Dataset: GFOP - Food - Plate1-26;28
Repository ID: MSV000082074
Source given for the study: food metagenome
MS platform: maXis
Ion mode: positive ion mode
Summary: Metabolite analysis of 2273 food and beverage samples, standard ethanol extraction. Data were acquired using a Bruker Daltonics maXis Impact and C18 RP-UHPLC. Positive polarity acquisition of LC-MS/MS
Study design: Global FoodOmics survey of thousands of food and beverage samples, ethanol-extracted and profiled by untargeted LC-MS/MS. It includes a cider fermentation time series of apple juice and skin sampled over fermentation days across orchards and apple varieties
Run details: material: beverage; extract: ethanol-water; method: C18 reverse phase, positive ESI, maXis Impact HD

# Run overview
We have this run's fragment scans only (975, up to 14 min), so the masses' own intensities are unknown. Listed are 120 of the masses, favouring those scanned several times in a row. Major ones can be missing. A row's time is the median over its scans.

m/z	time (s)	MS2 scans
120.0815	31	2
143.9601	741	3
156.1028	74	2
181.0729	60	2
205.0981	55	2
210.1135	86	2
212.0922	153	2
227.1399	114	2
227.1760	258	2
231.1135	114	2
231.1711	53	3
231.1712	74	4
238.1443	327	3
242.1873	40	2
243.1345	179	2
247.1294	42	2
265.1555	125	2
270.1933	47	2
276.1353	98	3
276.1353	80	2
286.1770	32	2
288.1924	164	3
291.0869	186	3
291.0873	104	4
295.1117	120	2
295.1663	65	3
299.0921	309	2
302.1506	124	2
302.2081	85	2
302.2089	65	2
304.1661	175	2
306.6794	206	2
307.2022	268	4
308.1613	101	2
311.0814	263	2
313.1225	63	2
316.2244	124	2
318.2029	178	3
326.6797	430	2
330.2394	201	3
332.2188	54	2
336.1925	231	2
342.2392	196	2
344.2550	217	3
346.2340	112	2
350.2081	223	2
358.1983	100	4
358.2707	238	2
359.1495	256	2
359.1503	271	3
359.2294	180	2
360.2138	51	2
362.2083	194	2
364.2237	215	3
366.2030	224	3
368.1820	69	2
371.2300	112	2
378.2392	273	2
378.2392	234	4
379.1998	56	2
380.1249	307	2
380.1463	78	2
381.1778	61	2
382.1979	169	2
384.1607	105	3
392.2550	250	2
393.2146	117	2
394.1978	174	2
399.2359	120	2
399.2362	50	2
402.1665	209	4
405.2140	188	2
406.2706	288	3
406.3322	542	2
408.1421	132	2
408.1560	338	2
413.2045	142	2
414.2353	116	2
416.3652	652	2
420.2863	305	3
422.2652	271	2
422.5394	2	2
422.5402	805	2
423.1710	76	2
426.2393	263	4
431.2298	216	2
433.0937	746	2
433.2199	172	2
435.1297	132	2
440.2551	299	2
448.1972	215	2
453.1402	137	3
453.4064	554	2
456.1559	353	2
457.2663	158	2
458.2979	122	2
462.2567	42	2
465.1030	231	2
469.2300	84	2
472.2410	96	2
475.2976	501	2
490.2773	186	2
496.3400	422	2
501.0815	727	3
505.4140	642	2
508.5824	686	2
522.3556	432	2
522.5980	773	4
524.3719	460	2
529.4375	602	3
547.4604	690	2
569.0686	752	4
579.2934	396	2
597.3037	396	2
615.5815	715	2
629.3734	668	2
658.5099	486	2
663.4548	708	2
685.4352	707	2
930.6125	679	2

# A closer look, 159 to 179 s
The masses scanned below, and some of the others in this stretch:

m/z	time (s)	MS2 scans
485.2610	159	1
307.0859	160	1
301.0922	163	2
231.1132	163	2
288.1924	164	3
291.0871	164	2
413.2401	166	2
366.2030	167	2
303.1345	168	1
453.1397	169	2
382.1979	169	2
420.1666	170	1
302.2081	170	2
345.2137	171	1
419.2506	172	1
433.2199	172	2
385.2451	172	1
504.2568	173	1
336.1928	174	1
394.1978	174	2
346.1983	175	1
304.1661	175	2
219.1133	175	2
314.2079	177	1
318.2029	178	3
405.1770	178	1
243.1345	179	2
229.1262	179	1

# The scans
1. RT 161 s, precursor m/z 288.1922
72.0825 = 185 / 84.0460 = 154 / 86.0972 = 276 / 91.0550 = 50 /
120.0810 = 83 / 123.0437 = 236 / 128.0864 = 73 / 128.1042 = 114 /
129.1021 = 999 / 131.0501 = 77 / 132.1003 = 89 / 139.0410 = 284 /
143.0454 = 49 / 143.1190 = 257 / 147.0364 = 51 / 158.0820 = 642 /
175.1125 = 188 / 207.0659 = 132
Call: Ion C13H26N3O4+, likely [M+H]+ of C13H25N3O4; structure open. Estimated probability 0.95.
Annotated peaks: 86.0972 C5H12N+; 91.0550 C7H7+; 123.0437 C7H7O2+; 129.1021 C6H13N2O+; 131.0501 C9H7O+; 143.0454 C5H7N2O3+; 143.1190 C7H15N2O+; 158.0820 C7H12NO3+; 175.1125 C12H15O+

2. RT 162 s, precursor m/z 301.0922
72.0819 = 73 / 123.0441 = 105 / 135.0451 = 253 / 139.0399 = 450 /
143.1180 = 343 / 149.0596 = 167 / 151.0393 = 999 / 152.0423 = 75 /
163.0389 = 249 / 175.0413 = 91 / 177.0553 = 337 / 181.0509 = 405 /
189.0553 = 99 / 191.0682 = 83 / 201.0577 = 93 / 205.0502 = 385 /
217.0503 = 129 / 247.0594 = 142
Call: Composition C13H17O8+; not identified further. Estimated probability 1.00.
Annotated peaks: 123.0441 C7H7O2+; 135.0451 C8H7O2+; 139.0399 C7H7O3+; 149.0596 C9H9O2+; 151.0393 C8H7O3+; 163.0389 C9H7O3+; 177.0553 C10H9O3+; 181.0509 C9H9O4+; 189.0553 C11H9O3+; 205.0502 C11H9O4+; 217.0503 C12H9O4+

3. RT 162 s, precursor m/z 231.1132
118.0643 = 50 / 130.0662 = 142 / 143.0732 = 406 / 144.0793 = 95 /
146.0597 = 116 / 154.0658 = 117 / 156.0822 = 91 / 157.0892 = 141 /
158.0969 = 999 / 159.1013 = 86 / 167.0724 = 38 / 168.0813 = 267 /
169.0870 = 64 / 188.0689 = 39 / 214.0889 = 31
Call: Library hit: Tetrahydroharman-3-carboxylic acid; C13H14N2O2; [M+H]+; CC1NC(C(=O)O)Cc2c1[nH]c1ccccc21. Isomers are not excluded.
Annotated peaks: 130.0662 C9H8N+ indolylmethyl (quinolinium); 143.0732 C10H9N+•; 154.0658 C11H8N+ loss of C2H7NO2; 156.0822 C11H10N+ loss of C2H5NO2; 157.0892 C11H11N+•; 158.0969 C11H12N+ loss of C2H3NO2; 168.0813 C12H10N+ loss of CH5NO2

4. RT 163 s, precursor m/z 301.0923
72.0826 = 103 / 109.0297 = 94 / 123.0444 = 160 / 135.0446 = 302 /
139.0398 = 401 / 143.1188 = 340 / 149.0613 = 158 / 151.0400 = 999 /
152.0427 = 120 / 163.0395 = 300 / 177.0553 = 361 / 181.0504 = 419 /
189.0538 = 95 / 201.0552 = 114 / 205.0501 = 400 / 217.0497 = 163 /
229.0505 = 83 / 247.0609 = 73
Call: Composition C13H17O8+; not identified further. Estimated probability 1.00.
Annotated peaks: 109.0297 C6H5O2+; 123.0444 C7H7O2+; 135.0446 C8H7O2+; 139.0398 C7H7O3+; 149.0613 C9H9O2+; 151.0400 C8H7O3+; 163.0395 C9H7O3+; 177.0553 C10H9O3+; 181.0504 C9H9O4+; 201.0552 C12H9O3+; 205.0501 C11H9O4+; 217.0497 C12H9O4+; 229.0505 C13H9O4+; 247.0609 C13H11O5+ loss of 3 H2O

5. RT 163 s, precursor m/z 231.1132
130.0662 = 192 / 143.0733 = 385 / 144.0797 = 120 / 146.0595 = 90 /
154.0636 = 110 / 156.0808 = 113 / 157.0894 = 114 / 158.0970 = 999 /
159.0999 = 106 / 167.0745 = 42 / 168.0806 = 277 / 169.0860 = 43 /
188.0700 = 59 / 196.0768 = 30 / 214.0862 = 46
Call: Tetrahydroharman-3-carboxylic acid, C13H14N2O2, [M+H]+, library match (level 2). SMILES c1ccc2c3c([nH]c2c1)C(C)NC(C(=O)O)C3.
Annotated peaks: 130.0662 C9H8N+ indolylmethyl (quinolinium); 143.0733 C10H9N+•; 156.0808 C11H10N+ loss of C2H5NO2; 157.0894 C11H11N+•; 158.0970 C11H12N+ loss of C2H3NO2; 168.0806 C12H10N+ loss of CH5NO2; 196.0768 C13H10NO+ loss of H2O + NH3; 214.0862 C13H12NO2+ loss of NH3

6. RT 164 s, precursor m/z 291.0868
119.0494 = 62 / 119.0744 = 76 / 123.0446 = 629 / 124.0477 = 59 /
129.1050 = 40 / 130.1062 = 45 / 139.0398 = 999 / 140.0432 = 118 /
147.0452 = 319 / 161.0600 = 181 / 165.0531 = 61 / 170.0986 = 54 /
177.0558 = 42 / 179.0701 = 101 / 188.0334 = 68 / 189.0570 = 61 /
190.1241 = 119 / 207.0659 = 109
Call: Formula C15H14O6, ion [M+H]+. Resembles epicatechin (Oc1cc(O)c2c(c1)OC(c1ccc(O)c(O)c1)C(O)C2) but not peak for peak; possibly an isomer. The spectrum does not separate it from 3`,4,4`,5,7-Pentahydroxyflavan (Oc1cc(O)c2c(c1)OC(c1ccc(O)c(O)c1)CC2O).
Annotated peaks: 119.0494 C8H7O+; 123.0446 C7H7O2+; 139.0398 C7H7O3+; 147.0452 C9H7O2+; 161.0600 C10H9O2+; 177.0558 C10H9O3+; 179.0701 C10H11O3+; 207.0659 C11H11O4+ loss of C4H4O2

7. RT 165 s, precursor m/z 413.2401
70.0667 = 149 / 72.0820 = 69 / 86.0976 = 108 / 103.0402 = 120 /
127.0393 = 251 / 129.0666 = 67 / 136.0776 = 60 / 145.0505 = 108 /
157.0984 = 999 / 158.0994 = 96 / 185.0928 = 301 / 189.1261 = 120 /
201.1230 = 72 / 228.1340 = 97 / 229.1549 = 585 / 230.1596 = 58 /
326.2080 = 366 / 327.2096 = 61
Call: Ion C19H33N4O6+, likely [M+H]+ of C19H32N4O6; structure open. Estimated probability 0.96. Class: Polypeptides.
Structure candidates for C19H32N4O6 [M+H]+, most likely first: CCC(C)C(NC(=O)C1CCCN1C(=O)C1CCCN1C(=O)C(N)CO)C(=O)O (in silico) 7%; CC(C)CC(NC(=O)C1CCCN1C(=O)C1CCCN1C(=O)C(N)CO)C(=O)O (in silico) 6%; something else 87%
Annotated peaks: 72.0820 C4H10N+; 86.0976 C5H12N+; 103.0402 C4H7O3+; 127.0393 C6H7O3+; 129.0666 C5H9N2O2+; 145.0505 C6H9O4+; 157.0984 C7H13N2O2+; 185.0928 C8H13N2O3+; 189.1261 C11H15N3+•; 228.1340 C10H18N3O3+; 229.1549 C11H21N2O3+; 326.2080 C16H28N3O4+ loss of C3H5NO2

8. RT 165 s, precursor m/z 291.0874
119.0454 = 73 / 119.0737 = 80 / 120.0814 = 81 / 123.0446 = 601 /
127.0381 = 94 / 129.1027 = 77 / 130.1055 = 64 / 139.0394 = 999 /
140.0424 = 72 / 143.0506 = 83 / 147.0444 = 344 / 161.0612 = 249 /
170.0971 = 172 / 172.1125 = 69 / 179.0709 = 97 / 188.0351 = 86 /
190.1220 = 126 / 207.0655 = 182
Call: Composition C15H15O6+; not identified further. Estimated probability 1.00. Class: Flavonoids. May be an in-source fragment.
Annotated peaks: 123.0446 C7H7O2+; 139.0394 C7H7O3+; 143.0506 C10H7O+; 147.0444 C9H7O2+; 161.0612 C10H9O2+; 179.0709 C10H11O3+; 207.0655 C11H11O4+ loss of C4H4O2

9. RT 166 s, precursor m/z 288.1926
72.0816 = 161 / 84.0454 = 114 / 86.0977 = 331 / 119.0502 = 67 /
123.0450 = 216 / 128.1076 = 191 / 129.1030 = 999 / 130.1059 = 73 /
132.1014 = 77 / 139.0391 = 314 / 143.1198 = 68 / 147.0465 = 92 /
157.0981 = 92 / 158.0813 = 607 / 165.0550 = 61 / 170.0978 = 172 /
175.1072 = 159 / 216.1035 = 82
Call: Ion C13H26N3O4+, likely [M+H]+ of C13H25N3O4; structure open. Estimated probability 0.94.
Annotated peaks: 72.0816 C4H10N+; 84.0454 C4H6NO+; 86.0977 C5H12N+; 119.0502 C8H7O+; 123.0450 C7H7O2+; 128.1076 C7H14NO+; 129.1030 C6H13N2O+; 139.0391 C7H7O3+; 157.0981 C7H13N2O2+; 158.0813 C7H12NO3+; 170.0978 C12H12N+

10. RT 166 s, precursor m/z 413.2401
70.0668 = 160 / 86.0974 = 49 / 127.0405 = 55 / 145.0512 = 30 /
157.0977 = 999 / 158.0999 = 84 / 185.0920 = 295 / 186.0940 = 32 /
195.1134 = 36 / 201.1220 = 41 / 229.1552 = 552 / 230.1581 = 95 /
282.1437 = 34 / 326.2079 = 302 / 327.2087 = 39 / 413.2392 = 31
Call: Ion C19H33N4O6+, likely [M+H]+ of C19H32N4O6; structure open. Estimated probability 0.99.
Structure candidates for C19H32N4O6 [M+H]+, most likely first: CCC(C)C(NC(=O)C1CCCN1C(=O)C1CCCN1C(=O)C(N)CO)C(=O)O (in silico) 7%; CC(C)CC(NC(=O)C1CCCN1C(=O)C1CCCN1C(=O)C(N)CO)C(=O)O (in silico) 6%; something else 87%
Annotated peaks: 86.0974 C5H12N+; 127.0405 C6H7O3+; 157.0977 C7H13N2O2+; 185.0920 C8H13N2O3+; 229.1552 C11H21N2O3+; 326.2079 C16H28N3O4+ loss of C3H5NO2; 413.2392 C19H33N4O6+ (precursor)

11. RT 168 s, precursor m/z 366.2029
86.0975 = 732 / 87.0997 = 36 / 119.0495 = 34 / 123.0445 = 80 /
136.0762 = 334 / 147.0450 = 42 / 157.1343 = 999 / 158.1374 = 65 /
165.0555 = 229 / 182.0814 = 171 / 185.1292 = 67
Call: Ion C18H28N3O5+, likely [M+H]+ of C18H27N3O5; structure open. Estimated probability 0.98.
Structure candidates for C18H27N3O5 [M+H]+, most likely first: Ile-Ala-Tyr, CCC(C)C(N)C(=O)NC(C)C(=O)NC(Cc1ccc(O)cc1)C(=O)O 7%; Leu-Ala-Tyr, CC(C)CC(N)C(=O)NC(C)C(=O)NC(Cc1ccc(O)cc1)C(=O)O 6%; something else 87%
Annotated peaks: 86.0975 C5H12N+; 123.0445 C7H7O2+; 136.0762 C8H10NO+; 147.0450 C9H7O2+; 157.1343 C8H17N2O+; 165.0555 C9H9O3+; 182.0814 C9H12NO3+; 185.1292 C9H17N2O2+

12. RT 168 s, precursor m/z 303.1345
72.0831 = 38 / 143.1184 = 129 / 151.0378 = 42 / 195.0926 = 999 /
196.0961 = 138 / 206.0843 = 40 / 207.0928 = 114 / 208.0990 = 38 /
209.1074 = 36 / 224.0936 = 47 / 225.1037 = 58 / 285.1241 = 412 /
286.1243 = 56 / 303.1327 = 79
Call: [M+H]+ of C16H18N2O4; best candidate, uncertain: Aspergillspin B, OCC(O)C(O)CC(O)c1nccc2c1[nH]c1ccccc12. Estimated probability 0.61.
Structure candidates for C16H18N2O4 [M+H]+, most likely first: Aspergillspin B, OCC(O)C(O)CC(O)c1nccc2c1[nH]c1ccccc12 61%; something else 39%
Annotated peaks: 195.0926 C13H11N2+; 207.0928 C14H11N2+; 224.0936 C11H14NO4+ loss of C5H5N; 225.1037 C14H13N2O+ loss of C2H6O3; 285.1241 C16H17N2O3+ loss of H2O; 303.1327 C16H19N2O4+ (precursor)

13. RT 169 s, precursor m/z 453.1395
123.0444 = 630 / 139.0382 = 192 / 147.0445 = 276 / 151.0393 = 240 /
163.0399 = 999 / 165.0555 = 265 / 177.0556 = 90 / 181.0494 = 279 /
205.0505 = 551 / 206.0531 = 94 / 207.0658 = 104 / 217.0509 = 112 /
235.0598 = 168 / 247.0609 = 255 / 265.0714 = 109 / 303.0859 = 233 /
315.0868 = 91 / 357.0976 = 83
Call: Tentatively Catechin 6-C-glucoside, OCC1OC(c2c(O)cc3c(c2O)CC(O)C(c2ccc(O)c(O)c2)O3)C(O)C(O)C1O or a related isomer (C21H24O11, [M+H]+). Estimated probability 0.52. Class: Flavonoids.
Structure candidates for C21H24O11 [M+H]+, most likely first: Catechin 6-C-glucoside, OCC1OC(c2c(O)cc3c(c2O)CC(O)C(c2ccc(O)c(O)c2)O3)C(O)C(O)C1O 19%; epicatechin 8-C-beta-D-glucopyranoside, OCC1OC(c2c(O)cc(O)c3c2OC(c2ccc(O)c(O)c2)C(O)C3)C(O)C(O)C1O 5%; something else 76%
Annotated peaks: 123.0444 C7H7O2+; 147.0445 C9H7O2+; 151.0393 C8H7O3+; 163.0399 C9H7O3+; 165.0555 C9H9O3+; 177.0556 C10H9O3+; 181.0494 C9H9O4+; 205.0505 C11H9O4+; 207.0658 C11H11O4+; 217.0509 C12H9O4+; 235.0598 C12H11O5+; 247.0609 C13H11O5+; 265.0714 C13H13O6+; 303.0859 C16H15O6+; 315.0868 C17H15O6+; 357.0976 C19H17O7+

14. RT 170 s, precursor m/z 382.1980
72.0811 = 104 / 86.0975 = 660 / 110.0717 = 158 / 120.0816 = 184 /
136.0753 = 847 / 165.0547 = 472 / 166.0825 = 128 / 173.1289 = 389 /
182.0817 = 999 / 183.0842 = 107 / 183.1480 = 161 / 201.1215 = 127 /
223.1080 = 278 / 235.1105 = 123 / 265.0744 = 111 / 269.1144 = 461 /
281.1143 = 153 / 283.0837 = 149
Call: Ion C18H28N3O6+, likely [M+H]+ of C18H27N3O6; structure open. Estimated probability 0.96.
Structure candidates for C18H27N3O6 [M+H]+, most likely first: Leu-Ser-Tyr, CC(C)CC(N)C(=O)NC(CO)C(=O)NC(Cc1ccc(O)cc1)C(=O)O 14%; Ile-Ser-Tyr, CCC(C)C(N)C(=O)NC(CO)C(=O)NC(Cc1ccc(O)cc1)C(=O)O 8%; something else 78%
Annotated peaks: 72.0811 C4H10N+; 86.0975 C5H12N+; 110.0717 C5H8N3+; 165.0547 C9H9O3+; 166.0825 C4H12N3O4+; 173.1289 C8H17N2O2+; 182.0817 C9H12NO3+; 223.1080 C11H15N2O3+; 235.1105 C15H13N3+•; 269.1144 C12H17N2O5+; 281.1143 C13H17N2O5+

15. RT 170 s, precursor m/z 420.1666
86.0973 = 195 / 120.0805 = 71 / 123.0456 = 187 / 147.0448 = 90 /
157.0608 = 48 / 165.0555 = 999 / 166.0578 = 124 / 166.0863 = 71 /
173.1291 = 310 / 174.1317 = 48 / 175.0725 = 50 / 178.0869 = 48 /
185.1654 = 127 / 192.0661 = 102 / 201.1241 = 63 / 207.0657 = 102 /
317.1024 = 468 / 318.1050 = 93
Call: Ion formula probably C21H26NO8+. Estimated probability 0.63.
Annotated peaks: 123.0456 C7H7O2+; 147.0448 C9H7O2+; 165.0555 C9H9O3+; 166.0863 C9H12NO2+; 178.0869 C10H12NO2+; 192.0661 C10H10NO3+; 207.0657 C11H11O4+; 317.1024 C17H17O6+

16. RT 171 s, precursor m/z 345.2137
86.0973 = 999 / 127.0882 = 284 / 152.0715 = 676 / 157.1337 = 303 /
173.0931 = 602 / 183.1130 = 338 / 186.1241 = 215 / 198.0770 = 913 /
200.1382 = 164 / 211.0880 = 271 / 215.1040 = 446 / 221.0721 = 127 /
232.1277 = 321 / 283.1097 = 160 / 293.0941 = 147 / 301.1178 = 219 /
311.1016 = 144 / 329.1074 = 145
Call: Ion formula probably C15H29N4O5+. Estimated probability 0.69.
Structure candidates for C15H28N4O5 [M+H]+, most likely first: Ile-Asn-Val, CCC(C)C(N)C(=O)NC(CC(N)=O)C(=O)NC(C(=O)O)C(C)C 21%; Leu-Asn-Val, CC(C)CC(N)C(=O)NC(CC(N)=O)C(=O)NC(C(=O)O)C(C)C 10%; CCCC(NC(=O)C(CC(N)=O)NC(=O)C(N)C(C)CC)C(=O)O (in silico) 3%; something else 66%
Annotated peaks: 86.0973 C5H12N+; 127.0882 C6H11N2O+; 152.0715 C8H10NO2+; 157.1337 C8H17N2O+; 173.0931 C7H13N2O3+; 183.1130 C9H15N2O2+; 186.1241 C8H16N3O2+; 198.0770 C9H12NO4+; 215.1040 C9H15N2O4+

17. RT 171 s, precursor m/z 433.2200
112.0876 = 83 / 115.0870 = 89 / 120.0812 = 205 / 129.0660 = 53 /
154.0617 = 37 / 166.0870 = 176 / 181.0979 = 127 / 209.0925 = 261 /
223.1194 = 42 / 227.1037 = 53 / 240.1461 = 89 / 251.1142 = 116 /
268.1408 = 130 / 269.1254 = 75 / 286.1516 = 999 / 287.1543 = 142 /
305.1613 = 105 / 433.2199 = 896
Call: Ion C20H29N6O5+, likely [M+H]+ of C20H28N6O5; structure open. Estimated probability 0.98. Class: Polypeptides.
Structure candidates, most likely first: N=C(N)NCCCC(NC(=O)C1CCC(=O)N1)C(=O)NC(Cc1ccccc1)C(=O)O as [M+H]+ (in silico) 14%; Glu-Arg-Phe, NC(N)=NCCCC(NC(=O)C(N)CCC(=O)O)C(=O)NC(Cc1ccccc1)C(=O)O as [M+H-H2O]+ 4%; something else 82%
Annotated peaks: 112.0876 C5H10N3+; 115.0870 C5H11N2O+; 129.0660 C5H9N2O2+; 166.0870 C9H12NO2+; 181.0979 C9H13N2O2+; 209.0925 C10H13N2O3+; 223.1194 C10H15N4O2+; 240.1461 C10H18N5O2+; 251.1142 C11H15N4O3+; 268.1408 C11H18N5O3+; 269.1254 C11H17N4O4+; 286.1516 C11H20N5O4+; 305.1613 C15H21N4O3+; 433.2199 C20H29N6O5+ (precursor)

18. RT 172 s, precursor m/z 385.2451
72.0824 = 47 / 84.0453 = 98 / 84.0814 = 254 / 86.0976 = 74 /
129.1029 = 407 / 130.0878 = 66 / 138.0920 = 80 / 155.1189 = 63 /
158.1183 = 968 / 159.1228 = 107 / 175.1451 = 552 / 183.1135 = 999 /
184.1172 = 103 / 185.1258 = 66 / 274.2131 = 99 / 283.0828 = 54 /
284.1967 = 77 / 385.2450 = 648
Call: Ion formula probably C18H33N4O5+. Estimated probability 0.55.
Annotated peaks: 84.0453 C4H6NO+; 84.0814 C5H10N+; 86.0976 C5H12N+; 129.1029 C6H13N2O+; 130.0878 C6H12NO2+; 138.0920 C8H12NO+; 155.1189 C8H15N2O+; 158.1183 C8H16NO2+; 175.1451 C8H19N2O2+; 183.1135 C9H15N2O2+; 274.2131 C13H28N3O3+; 284.1967 C14H26N3O3+; 385.2450 C18H33N4O5+ (precursor)

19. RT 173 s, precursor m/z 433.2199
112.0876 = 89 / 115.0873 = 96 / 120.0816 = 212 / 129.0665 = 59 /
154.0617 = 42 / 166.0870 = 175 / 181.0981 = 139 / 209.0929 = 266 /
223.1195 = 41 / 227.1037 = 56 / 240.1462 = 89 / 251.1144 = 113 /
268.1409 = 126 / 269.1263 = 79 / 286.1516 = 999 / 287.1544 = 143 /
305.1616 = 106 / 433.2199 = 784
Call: Ion C20H29N6O5+, likely [M+H]+ of C20H28N6O5; structure open. Estimated probability 0.98. Class: Polypeptides.
Structure candidates, most likely first: N=C(N)NCCCC(NC(=O)C1CCC(=O)N1)C(=O)NC(Cc1ccccc1)C(=O)O as [M+H]+ (in silico) 14%; Glu-Arg-Phe, NC(N)=NCCCC(NC(=O)C(N)CCC(=O)O)C(=O)NC(Cc1ccccc1)C(=O)O as [M+H-H2O]+ 4%; something else 82%
Annotated peaks: 112.0876 C5H10N3+; 115.0873 C5H11N2O+; 129.0665 C5H9N2O2+; 154.0617 C6H8N3O2+; 166.0870 C9H12NO2+; 181.0981 C9H13N2O2+; 209.0929 C10H13N2O3+; 223.1195 C10H15N4O2+; 240.1462 C10H18N5O2+; 251.1144 C11H15N4O3+; 268.1409 C11H18N5O3+; 269.1263 C11H17N4O4+; 286.1516 C11H20N5O4+; 305.1616 C15H21N4O3+; 433.2199 C20H29N6O5+ (precursor)

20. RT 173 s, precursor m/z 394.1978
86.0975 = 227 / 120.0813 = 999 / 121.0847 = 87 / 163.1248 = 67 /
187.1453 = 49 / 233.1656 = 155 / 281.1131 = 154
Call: Ion C19H28N3O6+, likely [M+H]+ of C19H27N3O6; structure open. Estimated probability 0.98.
Structure candidates for C19H27N3O6 [M+H]+, most likely first: Leu-Phe-Asp, CC(C)CC(N)C(=O)NC(Cc1ccccc1)C(=O)NC(CC(=O)O)C(=O)O 18%; Ile-Phe-Asp, CCC(C)C(N)C(=O)NC(Cc1ccccc1)C(=O)NC(CC(=O)O)C(=O)O 5%; something else 77%
Annotated peaks: 86.0975 C5H12N+; 163.1248 C10H15N2+; 187.1453 C9H19N2O2+; 233.1656 C14H21N2O+; 281.1131 C13H17N2O5+

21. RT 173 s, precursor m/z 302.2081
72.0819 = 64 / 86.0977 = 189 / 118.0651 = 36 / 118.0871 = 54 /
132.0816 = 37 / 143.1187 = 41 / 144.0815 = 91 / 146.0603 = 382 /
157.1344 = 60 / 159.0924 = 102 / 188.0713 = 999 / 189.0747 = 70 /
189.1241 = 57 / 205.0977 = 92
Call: Ion formula probably C14H28N3O4+. Much of the strong signal is not assigned to this ion.

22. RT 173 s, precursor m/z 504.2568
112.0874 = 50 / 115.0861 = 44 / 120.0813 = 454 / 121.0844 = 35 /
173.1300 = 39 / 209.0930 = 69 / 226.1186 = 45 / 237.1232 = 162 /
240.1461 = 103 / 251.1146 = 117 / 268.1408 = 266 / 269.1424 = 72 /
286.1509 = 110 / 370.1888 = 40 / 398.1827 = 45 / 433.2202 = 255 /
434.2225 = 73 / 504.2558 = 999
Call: Ion C23H34N7O6+, likely [M+H]+ of C23H33N7O6; structure open. Estimated probability 0.92.
Structure candidates for C23H33N7O6 [M+H]+, most likely first: CC(NC(=O)C(Cc1ccccc1)NC(=O)C(CCCNC(=N)N)NC(=O)C1CCC(=O)N1)C(=O)O (in silico) 18%; something else 82%
Annotated peaks: 112.0874 C5H10N3+; 173.1300 C8H17N2O2+; 209.0930 C10H13N2O3+; 251.1146 C11H15N4O3+; 268.1408 C11H18N5O3+; 286.1509 C11H20N5O4+; 370.1888 C19H24N5O3+; 398.1827 C20H24N5O4+; 433.2202 C20H29N6O5+ loss of C3H5NO; 504.2558 C23H34N7O6+ (precursor)

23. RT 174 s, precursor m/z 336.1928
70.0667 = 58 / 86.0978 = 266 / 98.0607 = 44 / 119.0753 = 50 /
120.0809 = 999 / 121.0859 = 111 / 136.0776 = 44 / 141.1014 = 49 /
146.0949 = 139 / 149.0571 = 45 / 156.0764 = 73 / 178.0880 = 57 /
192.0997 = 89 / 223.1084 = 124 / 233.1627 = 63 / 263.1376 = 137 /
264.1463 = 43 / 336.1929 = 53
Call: Tentatively Leu-Phe-Gly, CC(C)CC(N)C(=O)NC(Cc1ccccc1)C(=O)NCC(=O)O or a related isomer (C17H25N3O4, [M+H]+). Estimated probability 0.51.
Structure candidates for C17H25N3O4 [M+H]+, most likely first: Leu-Phe-Gly, CC(C)CC(N)C(=O)NC(Cc1ccccc1)C(=O)NCC(=O)O 34%; Leu-Gly-Phe, CC(C)CC(N)C(=O)NCC(=O)NC(Cc1ccccc1)C(=O)O 11%; Phe-Leu-Gly, CC(C)CC(NC(=O)C(N)Cc1ccccc1)C(=O)NCC(=O)O 6%; Gly-Leu-Phe, CC(C)CC(NC(=O)CN)C(=O)NC(Cc1ccccc1)C(=O)O 6%; Ile-Phe-Gly, CCC(C)C(N)C(=O)NC(Cc1ccccc1)C(=O)NCC(=O)O 5%; something else 38%
Annotated peaks: 86.0978 C5H12N+; 98.0607 C5H8NO+; 149.0571 C4H9N2O4+; 178.0880 C10H12NO2+; 192.0997 C6H14N3O4+; 223.1084 C11H15N2O3+; 336.1929 C17H26N3O4+ (precursor)

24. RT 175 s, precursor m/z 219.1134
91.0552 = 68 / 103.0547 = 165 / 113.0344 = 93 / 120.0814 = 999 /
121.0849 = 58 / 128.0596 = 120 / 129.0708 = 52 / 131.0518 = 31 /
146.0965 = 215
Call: Ion C12H15N2O2+, likely [M+H]+ of C12H14N2O2; structure open. Estimated probability 0.99. Class: Carboxylic acids and derivatives.
Structure candidates for C12H14N2O2 [M+H]+, most likely first: Cyclo(L-Phe-Ala), CC1NC(=O)C(Cc2ccccc2)NC1=O 45%; something else 55%
Annotated peaks: 91.0552 C7H7+; 103.0547 C8H7+; 113.0344 C4H5N2O2+; 129.0708 C10H9+ loss of C2H6N2O2; 146.0965 C10H12N+ loss of C2H3NO2

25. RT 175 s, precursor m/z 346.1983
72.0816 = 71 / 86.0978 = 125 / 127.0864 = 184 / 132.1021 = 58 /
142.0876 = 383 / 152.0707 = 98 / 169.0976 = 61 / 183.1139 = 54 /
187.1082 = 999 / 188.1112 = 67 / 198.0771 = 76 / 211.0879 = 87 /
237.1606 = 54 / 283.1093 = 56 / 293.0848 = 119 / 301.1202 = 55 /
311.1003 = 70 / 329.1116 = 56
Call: Ion C15H28N3O6+, likely [M+H]+ of C15H27N3O6; structure open. Estimated probability 0.94.
Annotated peaks: 72.0816 C4H10N+; 86.0978 C5H12N+; 127.0864 C6H11N2O+; 132.1021 C6H14NO2+; 142.0876 C7H12NO2+; 152.0707 C8H10NO2+; 169.0976 C8H13N2O2+; 183.1139 C9H15N2O2+; 187.1082 C8H15N2O3+; 198.0771 C9H12NO4+; 237.1606 C13H21N2O2+

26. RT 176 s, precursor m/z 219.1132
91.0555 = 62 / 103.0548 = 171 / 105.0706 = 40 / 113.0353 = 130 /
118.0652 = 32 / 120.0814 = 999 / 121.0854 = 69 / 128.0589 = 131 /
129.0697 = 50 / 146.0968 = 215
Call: Ion C12H15N2O2+, likely [M+H]+ of C12H14N2O2; structure open. Estimated probability 0.99.
Structure candidates for C12H14N2O2 [M+H]+, most likely first: Cyclo(L-Phe-Ala), CC1NC(=O)C(Cc2ccccc2)NC1=O 45%; something else 55%
Annotated peaks: 91.0555 C7H7+; 103.0548 C8H7+; 113.0353 C4H5N2O2+; 129.0697 C10H9+ loss of C2H6N2O2; 146.0968 C10H12N+ loss of C2H3NO2

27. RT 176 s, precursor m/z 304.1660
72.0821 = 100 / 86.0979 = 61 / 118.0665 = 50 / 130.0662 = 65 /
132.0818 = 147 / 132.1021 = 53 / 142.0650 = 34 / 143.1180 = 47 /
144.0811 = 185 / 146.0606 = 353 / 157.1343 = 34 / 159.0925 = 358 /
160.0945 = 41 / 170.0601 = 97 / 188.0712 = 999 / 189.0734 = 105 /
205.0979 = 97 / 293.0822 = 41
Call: Tentatively Val-trp, CC(C)C(N)C(=O)NC(Cc1c[nH]c2ccccc12)C(=O)O or a related isomer (C16H21N3O3, [M+H]+). Estimated probability 0.62. Class: Carboxylic acids and derivatives.
Annotated peaks: 118.0665 C8H8N+; 130.0662 C9H8N+; 132.0818 C9H10N+; 132.1021 C6H14NO2+; 143.1180 C7H15N2O+; 144.0811 C10H10N+; 146.0606 C9H8NO+; 159.0925 C10H11N2+; 170.0601 C11H8NO+; 188.0712 C11H10NO2+; 205.0979 C11H13N2O2+ loss of C5H9NO

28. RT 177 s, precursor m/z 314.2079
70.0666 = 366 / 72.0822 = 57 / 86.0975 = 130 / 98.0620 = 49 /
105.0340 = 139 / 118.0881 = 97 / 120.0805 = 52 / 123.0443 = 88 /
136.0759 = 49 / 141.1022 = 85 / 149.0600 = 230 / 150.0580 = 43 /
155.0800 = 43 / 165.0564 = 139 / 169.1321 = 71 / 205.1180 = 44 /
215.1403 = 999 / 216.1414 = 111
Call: Ion C15H28N3O4+, likely [M+H]+ of C15H27N3O4; structure open. Estimated probability 0.94.
Structure candidates for C15H27N3O4 [M+H]+, most likely first: Val-Val-Pro, CC(C)C(N)C(=O)NC(C(=O)N1CCCC1C(=O)O)C(C)C 18%; Val-Pro-Val, CC(C)C(N)C(=O)N1CCCC1C(=O)NC(C(=O)O)C(C)C 14%; Pro-Val-Val, CC(C)C(NC(=O)C(NC(=O)C1CCCN1)C(C)C)C(=O)O 5%; something else 63%
Annotated peaks: 86.0975 C5H12N+; 105.0340 C7H5O+; 123.0443 C7H7O2+; 136.0759 C8H10NO+; 141.1022 C7H13N2O+; 149.0600 C9H9O2+; 165.0564 C9H9O3+; 215.1403 C10H19N2O3+ loss of C5H9NO

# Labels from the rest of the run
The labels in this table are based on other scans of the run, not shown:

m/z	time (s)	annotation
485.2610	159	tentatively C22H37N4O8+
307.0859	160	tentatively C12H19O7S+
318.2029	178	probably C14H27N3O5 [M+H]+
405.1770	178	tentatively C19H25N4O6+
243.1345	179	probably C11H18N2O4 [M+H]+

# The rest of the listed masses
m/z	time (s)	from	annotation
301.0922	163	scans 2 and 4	C13H17O8+
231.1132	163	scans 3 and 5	putatively Tetrahydroharman-3-carboxylic acid, C13H14N2O2 [M+H]+
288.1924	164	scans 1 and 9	probably C13H25N3O4 [M+H]+
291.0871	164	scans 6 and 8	tentatively epicatechin or an isomer, C15H14O6 [M+H]+
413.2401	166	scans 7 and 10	probably C19H32N4O6 [M+H]+
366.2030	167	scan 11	probably C18H27N3O5 [M+H]+
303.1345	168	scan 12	tentatively Aspergillspin B, C16H18N2O4 [M+H]+
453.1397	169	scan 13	tentatively Catechin 6-C-glucoside or an isomer, C21H24O11 [M+H]+
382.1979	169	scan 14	probably C18H27N3O6 [M+H]+
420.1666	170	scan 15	tentatively C21H26NO8+
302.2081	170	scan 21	tentatively C14H28N3O4+ (the spectrum may be mixed)
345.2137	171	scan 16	tentatively C15H29N4O5+
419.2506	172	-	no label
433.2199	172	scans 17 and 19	probably C20H28N6O5 [M+H]+
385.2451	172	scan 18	tentatively C18H33N4O5+
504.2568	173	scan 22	probably C23H33N7O6 [M+H]+
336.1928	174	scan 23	tentatively Leu-Phe-Gly or an isomer, C17H25N3O4 [M+H]+
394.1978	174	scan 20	probably C19H27N3O6 [M+H]+
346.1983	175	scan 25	probably C15H27N3O6 [M+H]+
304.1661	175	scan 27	tentatively Val-trp or an isomer, C16H21N3O3 [M+H]+
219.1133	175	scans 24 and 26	probably C12H14N2O2 [M+H]+
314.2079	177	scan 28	probably C15H27N3O4 [M+H]+
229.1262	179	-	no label